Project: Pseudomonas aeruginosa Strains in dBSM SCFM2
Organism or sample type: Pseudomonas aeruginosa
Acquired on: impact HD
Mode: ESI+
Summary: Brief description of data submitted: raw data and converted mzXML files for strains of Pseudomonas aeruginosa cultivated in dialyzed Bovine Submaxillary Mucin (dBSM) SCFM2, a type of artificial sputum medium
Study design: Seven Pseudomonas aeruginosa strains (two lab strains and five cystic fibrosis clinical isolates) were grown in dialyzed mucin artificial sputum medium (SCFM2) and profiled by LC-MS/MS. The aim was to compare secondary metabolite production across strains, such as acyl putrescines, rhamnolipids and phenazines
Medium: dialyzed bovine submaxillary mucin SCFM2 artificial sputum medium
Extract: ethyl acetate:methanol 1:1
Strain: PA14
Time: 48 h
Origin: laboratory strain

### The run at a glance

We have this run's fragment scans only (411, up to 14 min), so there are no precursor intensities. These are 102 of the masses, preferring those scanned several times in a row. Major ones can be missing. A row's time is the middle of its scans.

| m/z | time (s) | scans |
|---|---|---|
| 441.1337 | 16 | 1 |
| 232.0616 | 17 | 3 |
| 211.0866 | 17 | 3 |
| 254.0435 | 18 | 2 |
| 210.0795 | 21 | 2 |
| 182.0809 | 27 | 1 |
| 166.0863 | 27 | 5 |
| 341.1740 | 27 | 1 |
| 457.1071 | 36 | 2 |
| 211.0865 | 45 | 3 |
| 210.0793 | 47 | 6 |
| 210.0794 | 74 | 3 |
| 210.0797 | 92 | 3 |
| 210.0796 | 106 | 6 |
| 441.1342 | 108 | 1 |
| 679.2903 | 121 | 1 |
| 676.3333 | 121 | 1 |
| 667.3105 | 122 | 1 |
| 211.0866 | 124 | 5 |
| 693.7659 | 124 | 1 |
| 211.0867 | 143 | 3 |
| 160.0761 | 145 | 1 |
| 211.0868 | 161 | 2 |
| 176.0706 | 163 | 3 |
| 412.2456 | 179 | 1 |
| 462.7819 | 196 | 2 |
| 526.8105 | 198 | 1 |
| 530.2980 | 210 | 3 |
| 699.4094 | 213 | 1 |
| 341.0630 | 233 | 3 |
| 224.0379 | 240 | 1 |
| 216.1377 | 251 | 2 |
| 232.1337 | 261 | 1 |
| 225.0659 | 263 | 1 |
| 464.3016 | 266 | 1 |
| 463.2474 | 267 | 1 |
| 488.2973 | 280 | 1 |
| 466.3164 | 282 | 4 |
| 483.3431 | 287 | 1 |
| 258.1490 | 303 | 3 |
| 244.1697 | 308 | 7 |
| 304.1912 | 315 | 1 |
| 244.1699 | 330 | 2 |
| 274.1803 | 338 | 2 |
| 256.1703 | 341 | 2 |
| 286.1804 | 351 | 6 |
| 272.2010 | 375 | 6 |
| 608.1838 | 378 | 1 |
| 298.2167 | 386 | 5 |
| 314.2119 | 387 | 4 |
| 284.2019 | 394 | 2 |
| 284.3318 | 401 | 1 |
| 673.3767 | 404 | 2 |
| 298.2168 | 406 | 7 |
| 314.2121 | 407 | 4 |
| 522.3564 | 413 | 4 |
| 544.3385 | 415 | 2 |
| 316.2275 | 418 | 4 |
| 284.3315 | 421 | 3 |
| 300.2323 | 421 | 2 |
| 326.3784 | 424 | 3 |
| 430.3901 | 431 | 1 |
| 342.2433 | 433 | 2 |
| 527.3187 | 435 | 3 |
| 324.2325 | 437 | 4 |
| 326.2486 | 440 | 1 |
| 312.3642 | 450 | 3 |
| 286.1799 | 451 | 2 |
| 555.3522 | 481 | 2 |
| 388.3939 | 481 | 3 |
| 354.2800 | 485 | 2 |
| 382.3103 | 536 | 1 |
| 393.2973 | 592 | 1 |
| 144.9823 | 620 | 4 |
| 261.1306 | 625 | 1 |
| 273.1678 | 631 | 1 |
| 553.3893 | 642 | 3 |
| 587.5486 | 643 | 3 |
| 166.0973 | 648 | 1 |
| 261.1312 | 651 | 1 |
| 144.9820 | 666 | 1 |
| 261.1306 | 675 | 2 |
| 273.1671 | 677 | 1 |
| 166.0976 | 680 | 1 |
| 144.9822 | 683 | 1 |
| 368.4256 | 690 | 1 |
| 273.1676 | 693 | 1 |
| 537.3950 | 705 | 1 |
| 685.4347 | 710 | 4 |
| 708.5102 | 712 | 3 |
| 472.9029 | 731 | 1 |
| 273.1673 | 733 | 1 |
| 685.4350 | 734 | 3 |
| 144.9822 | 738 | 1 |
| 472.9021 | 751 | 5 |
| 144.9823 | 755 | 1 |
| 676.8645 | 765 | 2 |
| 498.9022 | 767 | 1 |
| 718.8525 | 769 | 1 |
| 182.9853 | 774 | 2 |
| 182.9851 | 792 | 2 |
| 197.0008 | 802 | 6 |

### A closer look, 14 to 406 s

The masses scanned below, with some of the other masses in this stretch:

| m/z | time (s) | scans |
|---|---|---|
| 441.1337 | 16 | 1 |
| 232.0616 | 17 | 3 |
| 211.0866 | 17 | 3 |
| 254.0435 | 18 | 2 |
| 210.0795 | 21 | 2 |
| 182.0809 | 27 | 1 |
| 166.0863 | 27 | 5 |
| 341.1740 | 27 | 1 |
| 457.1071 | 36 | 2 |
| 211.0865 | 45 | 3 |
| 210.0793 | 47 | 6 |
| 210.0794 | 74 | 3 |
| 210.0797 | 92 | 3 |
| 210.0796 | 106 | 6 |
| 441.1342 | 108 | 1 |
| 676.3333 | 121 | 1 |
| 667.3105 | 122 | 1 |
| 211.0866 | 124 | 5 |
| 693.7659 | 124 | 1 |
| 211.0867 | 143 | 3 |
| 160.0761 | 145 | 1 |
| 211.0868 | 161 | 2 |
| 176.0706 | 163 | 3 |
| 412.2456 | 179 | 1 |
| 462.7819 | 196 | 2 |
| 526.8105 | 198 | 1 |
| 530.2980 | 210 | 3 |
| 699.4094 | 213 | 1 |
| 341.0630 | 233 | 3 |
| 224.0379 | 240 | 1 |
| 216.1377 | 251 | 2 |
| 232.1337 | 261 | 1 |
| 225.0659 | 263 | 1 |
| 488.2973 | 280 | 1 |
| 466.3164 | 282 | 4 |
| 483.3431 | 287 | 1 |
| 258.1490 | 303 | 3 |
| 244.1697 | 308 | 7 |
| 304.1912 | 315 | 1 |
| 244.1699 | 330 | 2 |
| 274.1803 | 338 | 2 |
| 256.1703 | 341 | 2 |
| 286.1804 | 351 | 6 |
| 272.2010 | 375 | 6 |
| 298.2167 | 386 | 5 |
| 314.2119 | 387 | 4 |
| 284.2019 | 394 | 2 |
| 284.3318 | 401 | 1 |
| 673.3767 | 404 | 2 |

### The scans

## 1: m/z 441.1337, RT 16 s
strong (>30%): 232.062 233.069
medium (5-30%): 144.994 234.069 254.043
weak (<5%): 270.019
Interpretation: The ion is C14H30N2NaO8S2+. This ion alone may not settle the call.

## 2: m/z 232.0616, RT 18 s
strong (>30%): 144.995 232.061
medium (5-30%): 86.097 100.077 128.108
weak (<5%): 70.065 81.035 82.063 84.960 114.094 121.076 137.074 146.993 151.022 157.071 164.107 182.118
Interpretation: C7H15NO4S, seen as [M+Na]+; assigned to 3[N-Morpholino]propane sulfonic acid, O=S(=O)(O)CCCN1CCOCC1. Class: Oxazinanes. A better scan would help confirm this.
Ranked candidates for C7H15NO4S [M+Na]+: 3[N-Morpholino]propane sulfonic acid, O=S(=O)(O)CCCN1CCOCC1 (91%); other (9%)
Annotated peaks: 70.065 C4H8N+; 82.063 C3H9NNa+; 86.097 C5H12N+; 144.995 C5H5O3S+; 232.061 C7H15NNaO4S+ precursor

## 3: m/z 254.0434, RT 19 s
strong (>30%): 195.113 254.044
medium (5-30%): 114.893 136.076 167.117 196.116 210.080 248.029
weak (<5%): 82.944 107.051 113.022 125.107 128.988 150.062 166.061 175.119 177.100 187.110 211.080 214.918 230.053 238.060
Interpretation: Comes out with scan 2, and the two masses fit one molecule, C7H15NO4S, as [M+Na]+ there and [M+2Na-H]+ here. Going by this scan only: No formula scored well. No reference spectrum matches.

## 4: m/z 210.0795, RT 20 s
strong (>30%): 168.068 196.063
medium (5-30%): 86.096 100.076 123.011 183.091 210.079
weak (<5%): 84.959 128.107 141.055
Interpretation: Appears at about the same time as scan 2, and together they fit one molecule, C7H15NO4S, as [M+Na]+ there and [M+H]+ here. C7H15NO4S, seen as [M+H]+; assigned to 3[N-Morpholino]propane sulfonic acid, O=S(=O)(O)CCCN1CCOCC1.
Ranked candidates for C7H15NO4S [M+H]+: 3[N-Morpholino]propane sulfonic acid, O=S(=O)(O)CCCN1CCOCC1 (97%); other (3%)
Annotated peaks: 86.096 C5H12N+; 100.076 C5H10NO+ methylene-morpholinium; 123.011 C3H7O3S+ loss of C4H9NO; 168.068 C5H14NO3S+ loss of C2H2O; 196.063 C6H14NO4S+ loss of CH2; 210.079 C7H16NO4S+ precursor

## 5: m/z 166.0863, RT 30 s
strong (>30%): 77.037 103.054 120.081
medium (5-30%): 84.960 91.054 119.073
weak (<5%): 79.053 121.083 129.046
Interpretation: C9H11NO2, seen as [M+H]+. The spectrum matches Phenylalanine, NC(Cc1ccccc1)C(=O)O (MSI level 2).
Annotated peaks: 91.054 C7H7+ benzyl/tropylium; 103.054 C8H7+ loss of CH5NO2; 120.081 C8H10N+ phenylalanine immonium

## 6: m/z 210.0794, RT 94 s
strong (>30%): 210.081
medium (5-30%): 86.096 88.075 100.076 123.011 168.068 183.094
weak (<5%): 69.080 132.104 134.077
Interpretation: [M+H]+ of C7H15NO4S; a weak lead is 3[N-Morpholino]propane sulfonic acid, O=S(=O)(O)CCCN1CCOCC1 or something close to it.
Ranked candidates for C7H15NO4S [M+H]+: 3[N-Morpholino]propane sulfonic acid, O=S(=O)(O)CCCN1CCOCC1 (46%); CC(=O)[N+](C)(C)CCCS(=O)(=O)[O-] (in silico) (7%); CCN(CCCS(=O)(=O)O)C(C)=O (in silico) (4%); other (43%)
Annotated peaks: 86.096 C5H12N+; 88.075 C4H10NO+; 100.076 C5H10NO+; 123.011 C3H7O3S+ loss of C4H9NO; 168.068 C5H14NO3S+ loss of C2H2O; 210.081 C7H16NO4S+ precursor

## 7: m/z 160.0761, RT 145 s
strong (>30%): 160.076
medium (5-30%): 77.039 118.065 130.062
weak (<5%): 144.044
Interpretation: Likely formula C10H9NO ([M+H]+, ion C10H10NO+).
Ranked candidates for C10H9NO [M+H]+: Hydroxymethylquinoline, Cc1cc(O)c2ccccc2n1 (27%); other (73%)
Annotated peaks: 77.039 C6H5+ loss of C4H5NO; 118.065 C8H8N+ loss of C2H2O; 144.044 C9H6NO+ loss of CH4; 160.076 C10H10NO+ precursor

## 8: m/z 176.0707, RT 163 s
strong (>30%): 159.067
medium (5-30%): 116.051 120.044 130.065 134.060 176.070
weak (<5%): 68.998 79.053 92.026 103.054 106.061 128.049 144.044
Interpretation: Likely formula C10H9NO2 ([M+H]+, ion C10H10NO2+). Class: Quinolines and derivatives.
Ranked candidates for C10H9NO2 [M+H]+: 1-hydroxy-2-methylquinolin-4-one, Cc1cc(=O)c2ccccc2n1O (46%); other (54%)
Annotated peaks: 103.054 C8H7+ loss of C2H3NO2; 120.044 C7H6NO+ loss of C3H4O; 130.065 C9H8N+ loss of CH2O2; 134.060 C8H8NO+ loss of C2H2O; 144.044 C9H6NO+ loss of CH4O; 159.067 C10H9NO+•; 176.070 C10H10NO2+ precursor

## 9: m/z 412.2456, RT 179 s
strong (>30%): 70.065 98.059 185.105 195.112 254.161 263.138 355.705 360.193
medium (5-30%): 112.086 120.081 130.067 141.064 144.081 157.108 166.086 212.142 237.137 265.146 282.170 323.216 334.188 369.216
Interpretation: By mass alone: 157.108 C6H13N4O+, 144.081 C10H10N+, 120.081 C8H10N+, 112.086 C5H10N3+, 70.065 C4H8N+. Commonly read as 120.081 (phenylalanine immonium), 70.065 (proline immonium), though other structures fit. No formula scored well. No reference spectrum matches.

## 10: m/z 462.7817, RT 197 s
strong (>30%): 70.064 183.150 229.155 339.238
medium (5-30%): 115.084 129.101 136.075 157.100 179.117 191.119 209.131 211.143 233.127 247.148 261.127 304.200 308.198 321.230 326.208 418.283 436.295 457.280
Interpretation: By mass alone: 157.100 C12H13+, 136.075 C8H10NO+, 70.064 C4H8N+. Commonly read as 136.075 (tyrosine immonium), 70.064 (proline immonium), though other structures fit. No formula scored well. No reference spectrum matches.

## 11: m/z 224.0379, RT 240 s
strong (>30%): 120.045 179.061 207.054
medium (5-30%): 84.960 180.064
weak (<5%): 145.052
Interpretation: The ion is C10H10NO3S+. A better scan would help confirm this. Some main peaks are unassigned, so the spectrum may be mixed.

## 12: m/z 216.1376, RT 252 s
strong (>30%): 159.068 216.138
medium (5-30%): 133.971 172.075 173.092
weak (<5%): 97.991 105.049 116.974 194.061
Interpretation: Ion formula probably C14H18NO+.
Ranked candidates for C14H17NO [M+H]+: Pseudane V, CCCCCc1cc(=O)c2ccccc2[nH]1 (43%); other (57%)
Annotated peaks: 159.068 C10H9NO+•; 172.075 C11H10NO+ loss of C3H8; 216.138 C14H18NO+ precursor

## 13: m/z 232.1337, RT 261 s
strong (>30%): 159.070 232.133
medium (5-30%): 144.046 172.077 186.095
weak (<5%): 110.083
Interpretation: Ion formula probably C14H18NO2+. A better scan would help confirm this. Some main peaks are unassigned, so the spectrum may be mixed.

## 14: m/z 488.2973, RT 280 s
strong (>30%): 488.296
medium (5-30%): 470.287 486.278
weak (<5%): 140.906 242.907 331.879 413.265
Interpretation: [M+Na]+ of C26H43NO6; a weak lead is glycocholic acid, CC(CCC(=O)NCC(=O)O)C1CCC2C3C(O)CC4CC(O)CCC4(C)C3CC(O)C12C or something close to it.

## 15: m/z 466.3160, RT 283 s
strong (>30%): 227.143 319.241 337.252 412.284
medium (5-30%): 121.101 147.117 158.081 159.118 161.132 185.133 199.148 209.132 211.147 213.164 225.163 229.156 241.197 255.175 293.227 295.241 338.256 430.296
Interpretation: Comes out with scan 14, and together they fit one molecule, C26H43NO6, as [M+Na]+ there and [M+H]+ here. Neutral formula C26H43NO6 ([M+H]+); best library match glycocholic acid, SMILES CC(CCC(=O)NCC(=O)O)C1CCC2C3C(O)CC4CC(O)CCC4(C)C3CC(O)C12C.
Annotated peaks: 121.101 C9H13+; 147.117 C11H15+; 158.081 C7H12NO3+ (*C(C)CCC(=O)NCC(=O)O); 159.118 C12H15+; 161.132 C12H17+; 185.133 C14H17+; 199.148 C15H19+; 209.132 C16H17+; 211.147 C16H19+; 213.164 C16H21+; 225.163 C17H21+; 227.143 C16H19O+; 255.175 C18H23O+; 319.241 C24H31+; 337.252 C24H33O+; 412.284 C26H38NO3+ loss of 3 H2O; 430.296 C26H40NO4+ loss of 2 H2O

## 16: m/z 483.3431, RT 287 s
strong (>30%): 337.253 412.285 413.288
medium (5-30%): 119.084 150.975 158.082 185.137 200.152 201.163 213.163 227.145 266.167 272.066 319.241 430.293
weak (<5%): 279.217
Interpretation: Appears at about the same time as scan 15, and together they fit one molecule, C26H43NO6, as [M+H]+ there and [M+NH4]+ here. Tentatively glycocholic acid, CC(CCC(=O)NCC(=O)O)C1CCC2C3C(O)CC4CC(O)CCC4(C)C3CC(O)C12C (C26H43NO6, [M+NH4]+).
Ranked candidates for C26H43NO6 [M+NH4]+: glycocholic acid, CC(CCC(=O)NCC(=O)O)C1CCC2C3C(O)CC4CC(O)CCC4(C)C3CC(O)C12C (65%); CC(CCC(=O)NCC(=O)O)C1CCC2C3(O)CCC4CC(O)CCC4(C)C3CC(O)C12C (4%); glycohyocholic acid, CC(CCC(=O)NCC(=O)O)C1CCC2C3C(O)C(O)C4CC(O)CCC4(C)C3CCC12C (3%); other (28%)
Annotated peaks: 158.082 C7H12NO3+; 201.163 C15H21+; 213.163 C16H21+; 279.217 C14H31O5+; 319.241 C24H31+; 337.253 C24H33O+; 412.285 C26H38NO3+

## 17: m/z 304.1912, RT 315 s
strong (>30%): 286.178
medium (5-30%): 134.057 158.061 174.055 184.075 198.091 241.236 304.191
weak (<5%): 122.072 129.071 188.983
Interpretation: The ion is C18H26NO3+. A better scan would help confirm this.

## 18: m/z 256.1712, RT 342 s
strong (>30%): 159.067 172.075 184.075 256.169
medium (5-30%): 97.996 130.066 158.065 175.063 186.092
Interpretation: Probably not a sample metabolite as such: calcium adduct ion, CaC13H28O2+. A better scan would help confirm this.

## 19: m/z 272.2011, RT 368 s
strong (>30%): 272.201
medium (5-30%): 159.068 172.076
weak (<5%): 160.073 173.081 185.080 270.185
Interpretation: Tentatively 2-Nonylquinolin-4(1h)-One, CCCCCCCCCc1cc(=O)c2ccccc2[nH]1 (C18H25NO, [M+H]+). Class: Quinolines and derivatives.
Ranked candidates for C18H25NO [M+H]+: 2-Nonylquinolin-4(1h)-One, CCCCCCCCCc1cc(=O)c2ccccc2[nH]1 (64%); 3-methyl-2-octyl-1H-quinolin-4-one, CCCCCCCCc1[nH]c2ccccc2c(=O)c1C (4%); other (32%)
Annotated peaks: 159.068 C10H9NO+•; 172.076 C11H10NO+; 272.201 C18H26NO+ precursor

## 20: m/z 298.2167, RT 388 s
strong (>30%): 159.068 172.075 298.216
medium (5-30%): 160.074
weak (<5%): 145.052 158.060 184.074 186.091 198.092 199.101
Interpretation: [M+H]+ of C20H27NO; a weak lead is CCCCCCCCC=CCc1cc(=O)c2ccccc2[nH]1 or something close to it. Class: Quinolines and derivatives.
Annotated peaks: 159.068 C10H9NO+•; 172.075 C11H10NO+; 186.091 C12H12NO+; 198.092 C13H12NO+; 298.216 C20H28NO+ precursor

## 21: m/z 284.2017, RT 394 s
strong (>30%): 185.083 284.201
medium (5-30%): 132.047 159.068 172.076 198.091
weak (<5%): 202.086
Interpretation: Likely formula C19H25NO ([M+H]+, ion C19H26NO+).
Ranked candidates for C19H25NO [M+H]+: CCCCCCCCC=Cc1cc(=O)c2ccccc2[nH]1 (in silico) (15%); 3-methyl-2-[(E)-non-1-enyl]-1H-quinolin-4-one, CCCCCCCC=Cc1[nH]c2ccccc2c(=O)c1C (6%); other (79%)
Annotated peaks: 159.068 C10H9NO+•; 172.076 C11H10NO+; 185.083 C12H11NO+•; 198.091 C13H12NO+ loss of C6H14; 284.201 C19H26NO+ precursor

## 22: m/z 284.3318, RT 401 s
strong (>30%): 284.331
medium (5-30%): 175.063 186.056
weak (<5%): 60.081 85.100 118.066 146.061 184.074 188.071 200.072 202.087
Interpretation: Ion formula probably C19H42N+.

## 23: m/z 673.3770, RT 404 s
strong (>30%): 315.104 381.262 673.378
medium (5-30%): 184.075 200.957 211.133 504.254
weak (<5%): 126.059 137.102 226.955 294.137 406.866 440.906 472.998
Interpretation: Ion formula probably C32H58NaO13+.
Ranked candidates for C32H58O13 [M+Na]+: CCCCCCCC(CC(=O)O)OC(=O)CC(CCCCCCC)OC1OC(C)C(O)C(OC2OC(C)C(O)C(O)C2O)C1O (10%); Rha-Rha-C10-C10, CCCCCCCC(CC(=O)O)OC(=O)CC(CCCCCCC)OC1OC(C)C(O)C(O)C1OC1OC(C)C(O)C(O)C1O (10%); CCCCCCCCC(O)C(=O)C(C(=O)OC1OC(C)C(O)C(O)C1OC1OC(C)C(O)C(O)C1O)C(O)CCCCCCC (3%); CCCCCCCC(CC(=O)O)OC(=O)CC(CCCCCCC)OC1OC(C)C(O)C(O)C1(O)C1OC(C)C(O)C(O)C1O (3%); other (74%)
Annotated peaks: 211.133 C12H19O3+; 315.104 C12H20NaO8+; 381.262 C22H37O5+; 673.378 C32H58NaO13+ precursor

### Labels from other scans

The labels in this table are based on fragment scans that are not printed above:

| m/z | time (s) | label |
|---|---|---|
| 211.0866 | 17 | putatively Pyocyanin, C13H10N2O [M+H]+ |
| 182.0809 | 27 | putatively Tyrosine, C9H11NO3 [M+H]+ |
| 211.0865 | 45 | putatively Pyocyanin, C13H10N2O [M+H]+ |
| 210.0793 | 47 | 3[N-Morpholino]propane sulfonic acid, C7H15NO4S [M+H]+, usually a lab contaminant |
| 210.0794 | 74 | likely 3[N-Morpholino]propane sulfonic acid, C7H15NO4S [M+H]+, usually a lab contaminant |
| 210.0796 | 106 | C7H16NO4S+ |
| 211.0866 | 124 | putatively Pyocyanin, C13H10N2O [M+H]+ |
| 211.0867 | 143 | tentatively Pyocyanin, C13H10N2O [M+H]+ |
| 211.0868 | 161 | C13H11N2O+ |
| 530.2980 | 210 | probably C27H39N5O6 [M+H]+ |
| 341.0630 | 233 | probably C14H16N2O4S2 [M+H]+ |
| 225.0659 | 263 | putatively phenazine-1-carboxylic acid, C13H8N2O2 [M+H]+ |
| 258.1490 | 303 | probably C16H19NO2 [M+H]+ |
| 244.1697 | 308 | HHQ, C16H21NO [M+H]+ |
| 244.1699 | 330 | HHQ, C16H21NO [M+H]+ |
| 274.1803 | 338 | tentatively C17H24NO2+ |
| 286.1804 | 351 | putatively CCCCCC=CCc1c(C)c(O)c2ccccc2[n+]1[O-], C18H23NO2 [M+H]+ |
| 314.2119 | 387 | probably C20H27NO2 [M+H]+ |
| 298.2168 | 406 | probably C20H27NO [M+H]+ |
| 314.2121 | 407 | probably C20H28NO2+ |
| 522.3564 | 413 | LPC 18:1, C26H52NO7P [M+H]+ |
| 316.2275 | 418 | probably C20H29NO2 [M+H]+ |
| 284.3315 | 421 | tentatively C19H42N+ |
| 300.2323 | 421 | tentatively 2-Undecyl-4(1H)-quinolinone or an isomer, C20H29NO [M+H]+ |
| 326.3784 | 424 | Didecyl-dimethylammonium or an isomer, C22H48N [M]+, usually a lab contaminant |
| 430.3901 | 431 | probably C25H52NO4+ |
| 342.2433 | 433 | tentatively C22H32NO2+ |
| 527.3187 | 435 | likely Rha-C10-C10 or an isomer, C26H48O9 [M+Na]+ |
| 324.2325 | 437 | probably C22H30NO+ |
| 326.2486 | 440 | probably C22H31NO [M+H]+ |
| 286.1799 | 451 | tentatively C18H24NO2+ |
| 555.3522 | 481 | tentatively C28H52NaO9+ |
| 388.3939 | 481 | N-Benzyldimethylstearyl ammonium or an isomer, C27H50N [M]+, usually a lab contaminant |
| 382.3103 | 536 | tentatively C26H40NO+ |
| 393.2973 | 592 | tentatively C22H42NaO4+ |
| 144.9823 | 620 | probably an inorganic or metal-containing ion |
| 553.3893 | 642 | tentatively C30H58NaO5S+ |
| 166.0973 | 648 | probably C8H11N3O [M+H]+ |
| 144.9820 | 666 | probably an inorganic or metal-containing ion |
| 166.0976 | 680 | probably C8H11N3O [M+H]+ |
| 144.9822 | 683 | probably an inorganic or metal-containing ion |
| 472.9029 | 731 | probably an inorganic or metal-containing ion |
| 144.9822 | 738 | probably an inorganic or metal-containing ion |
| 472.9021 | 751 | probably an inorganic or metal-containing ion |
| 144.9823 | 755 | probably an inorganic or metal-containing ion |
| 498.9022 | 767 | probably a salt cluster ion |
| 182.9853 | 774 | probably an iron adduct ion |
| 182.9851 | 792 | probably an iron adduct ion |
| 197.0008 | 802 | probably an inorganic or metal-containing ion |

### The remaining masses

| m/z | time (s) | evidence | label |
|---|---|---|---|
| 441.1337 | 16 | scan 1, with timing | probably [2M+Na]+ of the molecule that gives 210.0795 (3[N-Morpholino]propane sulfonic acid), usually a lab contaminant |
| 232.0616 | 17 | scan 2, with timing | probably [M+Na]+ of the molecule that gives 210.0795 (3[N-Morpholino]propane sulfonic acid), usually a lab contaminant |
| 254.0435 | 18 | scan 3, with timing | probably [M+2Na-H]+ of the molecule that gives 210.0795 (3[N-Morpholino]propane sulfonic acid), usually a lab contaminant |
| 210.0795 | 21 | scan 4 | 3[N-Morpholino]propane sulfonic acid, C7H15NO4S [M+H]+, usually a lab contaminant |
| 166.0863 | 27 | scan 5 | putatively Phenylalanine, C9H11NO2 [M+H]+ |
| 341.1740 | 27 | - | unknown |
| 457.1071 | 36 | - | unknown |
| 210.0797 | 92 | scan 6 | tentatively 3[N-Morpholino]propane sulfonic acid or an isomer, C7H15NO4S [M+H]+, usually a lab contaminant |
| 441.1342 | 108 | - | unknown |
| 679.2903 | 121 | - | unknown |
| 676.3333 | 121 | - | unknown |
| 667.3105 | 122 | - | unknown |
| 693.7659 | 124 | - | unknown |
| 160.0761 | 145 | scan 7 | probably C10H9NO [M+H]+ |
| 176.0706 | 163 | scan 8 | probably C10H9NO2 [M+H]+ |
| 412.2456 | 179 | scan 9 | unknown |
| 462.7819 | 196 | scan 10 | unknown |
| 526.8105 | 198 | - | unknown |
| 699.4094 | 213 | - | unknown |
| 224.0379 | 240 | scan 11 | probably C10H10NO3S+ (the spectrum may be mixed) |
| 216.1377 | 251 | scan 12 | tentatively C14H18NO+ |
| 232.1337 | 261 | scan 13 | tentatively C14H18NO2+ (the spectrum may be mixed) |
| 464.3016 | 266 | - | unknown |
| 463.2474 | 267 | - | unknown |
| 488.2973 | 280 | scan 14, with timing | probably [M+Na]+ of the molecule that gives 466.3164 (putatively glycocholic acid) |
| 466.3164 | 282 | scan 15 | putatively glycocholic acid, C26H43NO6 [M+H]+ |
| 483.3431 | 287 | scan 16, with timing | probably [M+NH4]+ of the molecule that gives 466.3164 (putatively glycocholic acid) |
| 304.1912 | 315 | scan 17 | probably C18H26NO3+ |
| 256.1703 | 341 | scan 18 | probably a calcium adduct ion |
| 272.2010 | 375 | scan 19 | tentatively 2-Nonylquinolin-4(1h)-One, C18H25NO [M+H]+ |
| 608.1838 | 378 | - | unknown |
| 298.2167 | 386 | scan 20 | tentatively CCCCCCCCC=CCc1cc(=O)c2ccccc2[nH]1 or an isomer, C20H27NO [M+H]+ |
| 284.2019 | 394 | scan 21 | probably C19H25NO [M+H]+ |
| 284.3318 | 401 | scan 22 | tentatively C19H42N+ |
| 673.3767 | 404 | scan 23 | tentatively C32H58NaO13+ |
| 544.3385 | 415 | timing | probably [M+Na]+ of the molecule that gives 522.3564 (LPC 18:1) |
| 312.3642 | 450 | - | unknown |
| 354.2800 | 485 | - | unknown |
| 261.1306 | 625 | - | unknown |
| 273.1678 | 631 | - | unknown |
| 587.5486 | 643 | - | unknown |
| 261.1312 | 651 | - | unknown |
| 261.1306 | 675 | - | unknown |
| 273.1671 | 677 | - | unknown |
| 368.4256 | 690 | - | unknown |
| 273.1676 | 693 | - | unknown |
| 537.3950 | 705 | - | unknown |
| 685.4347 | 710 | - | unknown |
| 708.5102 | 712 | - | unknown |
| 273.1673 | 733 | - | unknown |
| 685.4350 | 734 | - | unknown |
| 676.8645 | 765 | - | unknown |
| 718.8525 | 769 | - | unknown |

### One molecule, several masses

- At 21 s, 4 masses probably come from one molecule, 3[N-Morpholino]propane sulfonic acid (C7H15NO4S), usually a lab contaminant: 210.0795 [M+H]+, 232.0616 [M+Na]+, 254.0435 [M+2Na-H]+ and 441.1337 [2M+Na]+.
- At 282 s, 3 masses probably come from one molecule, putatively glycocholic acid (C26H43NO6): 466.3164 [M+H]+, 488.2973 [M+Na]+ and 483.3431 [M+NH4]+.
- At 413 s, 2 masses probably come from one molecule, LPC 18:1 (C26H52NO7P): 522.3564 [M+H]+ and 544.3385 [M+Na]+.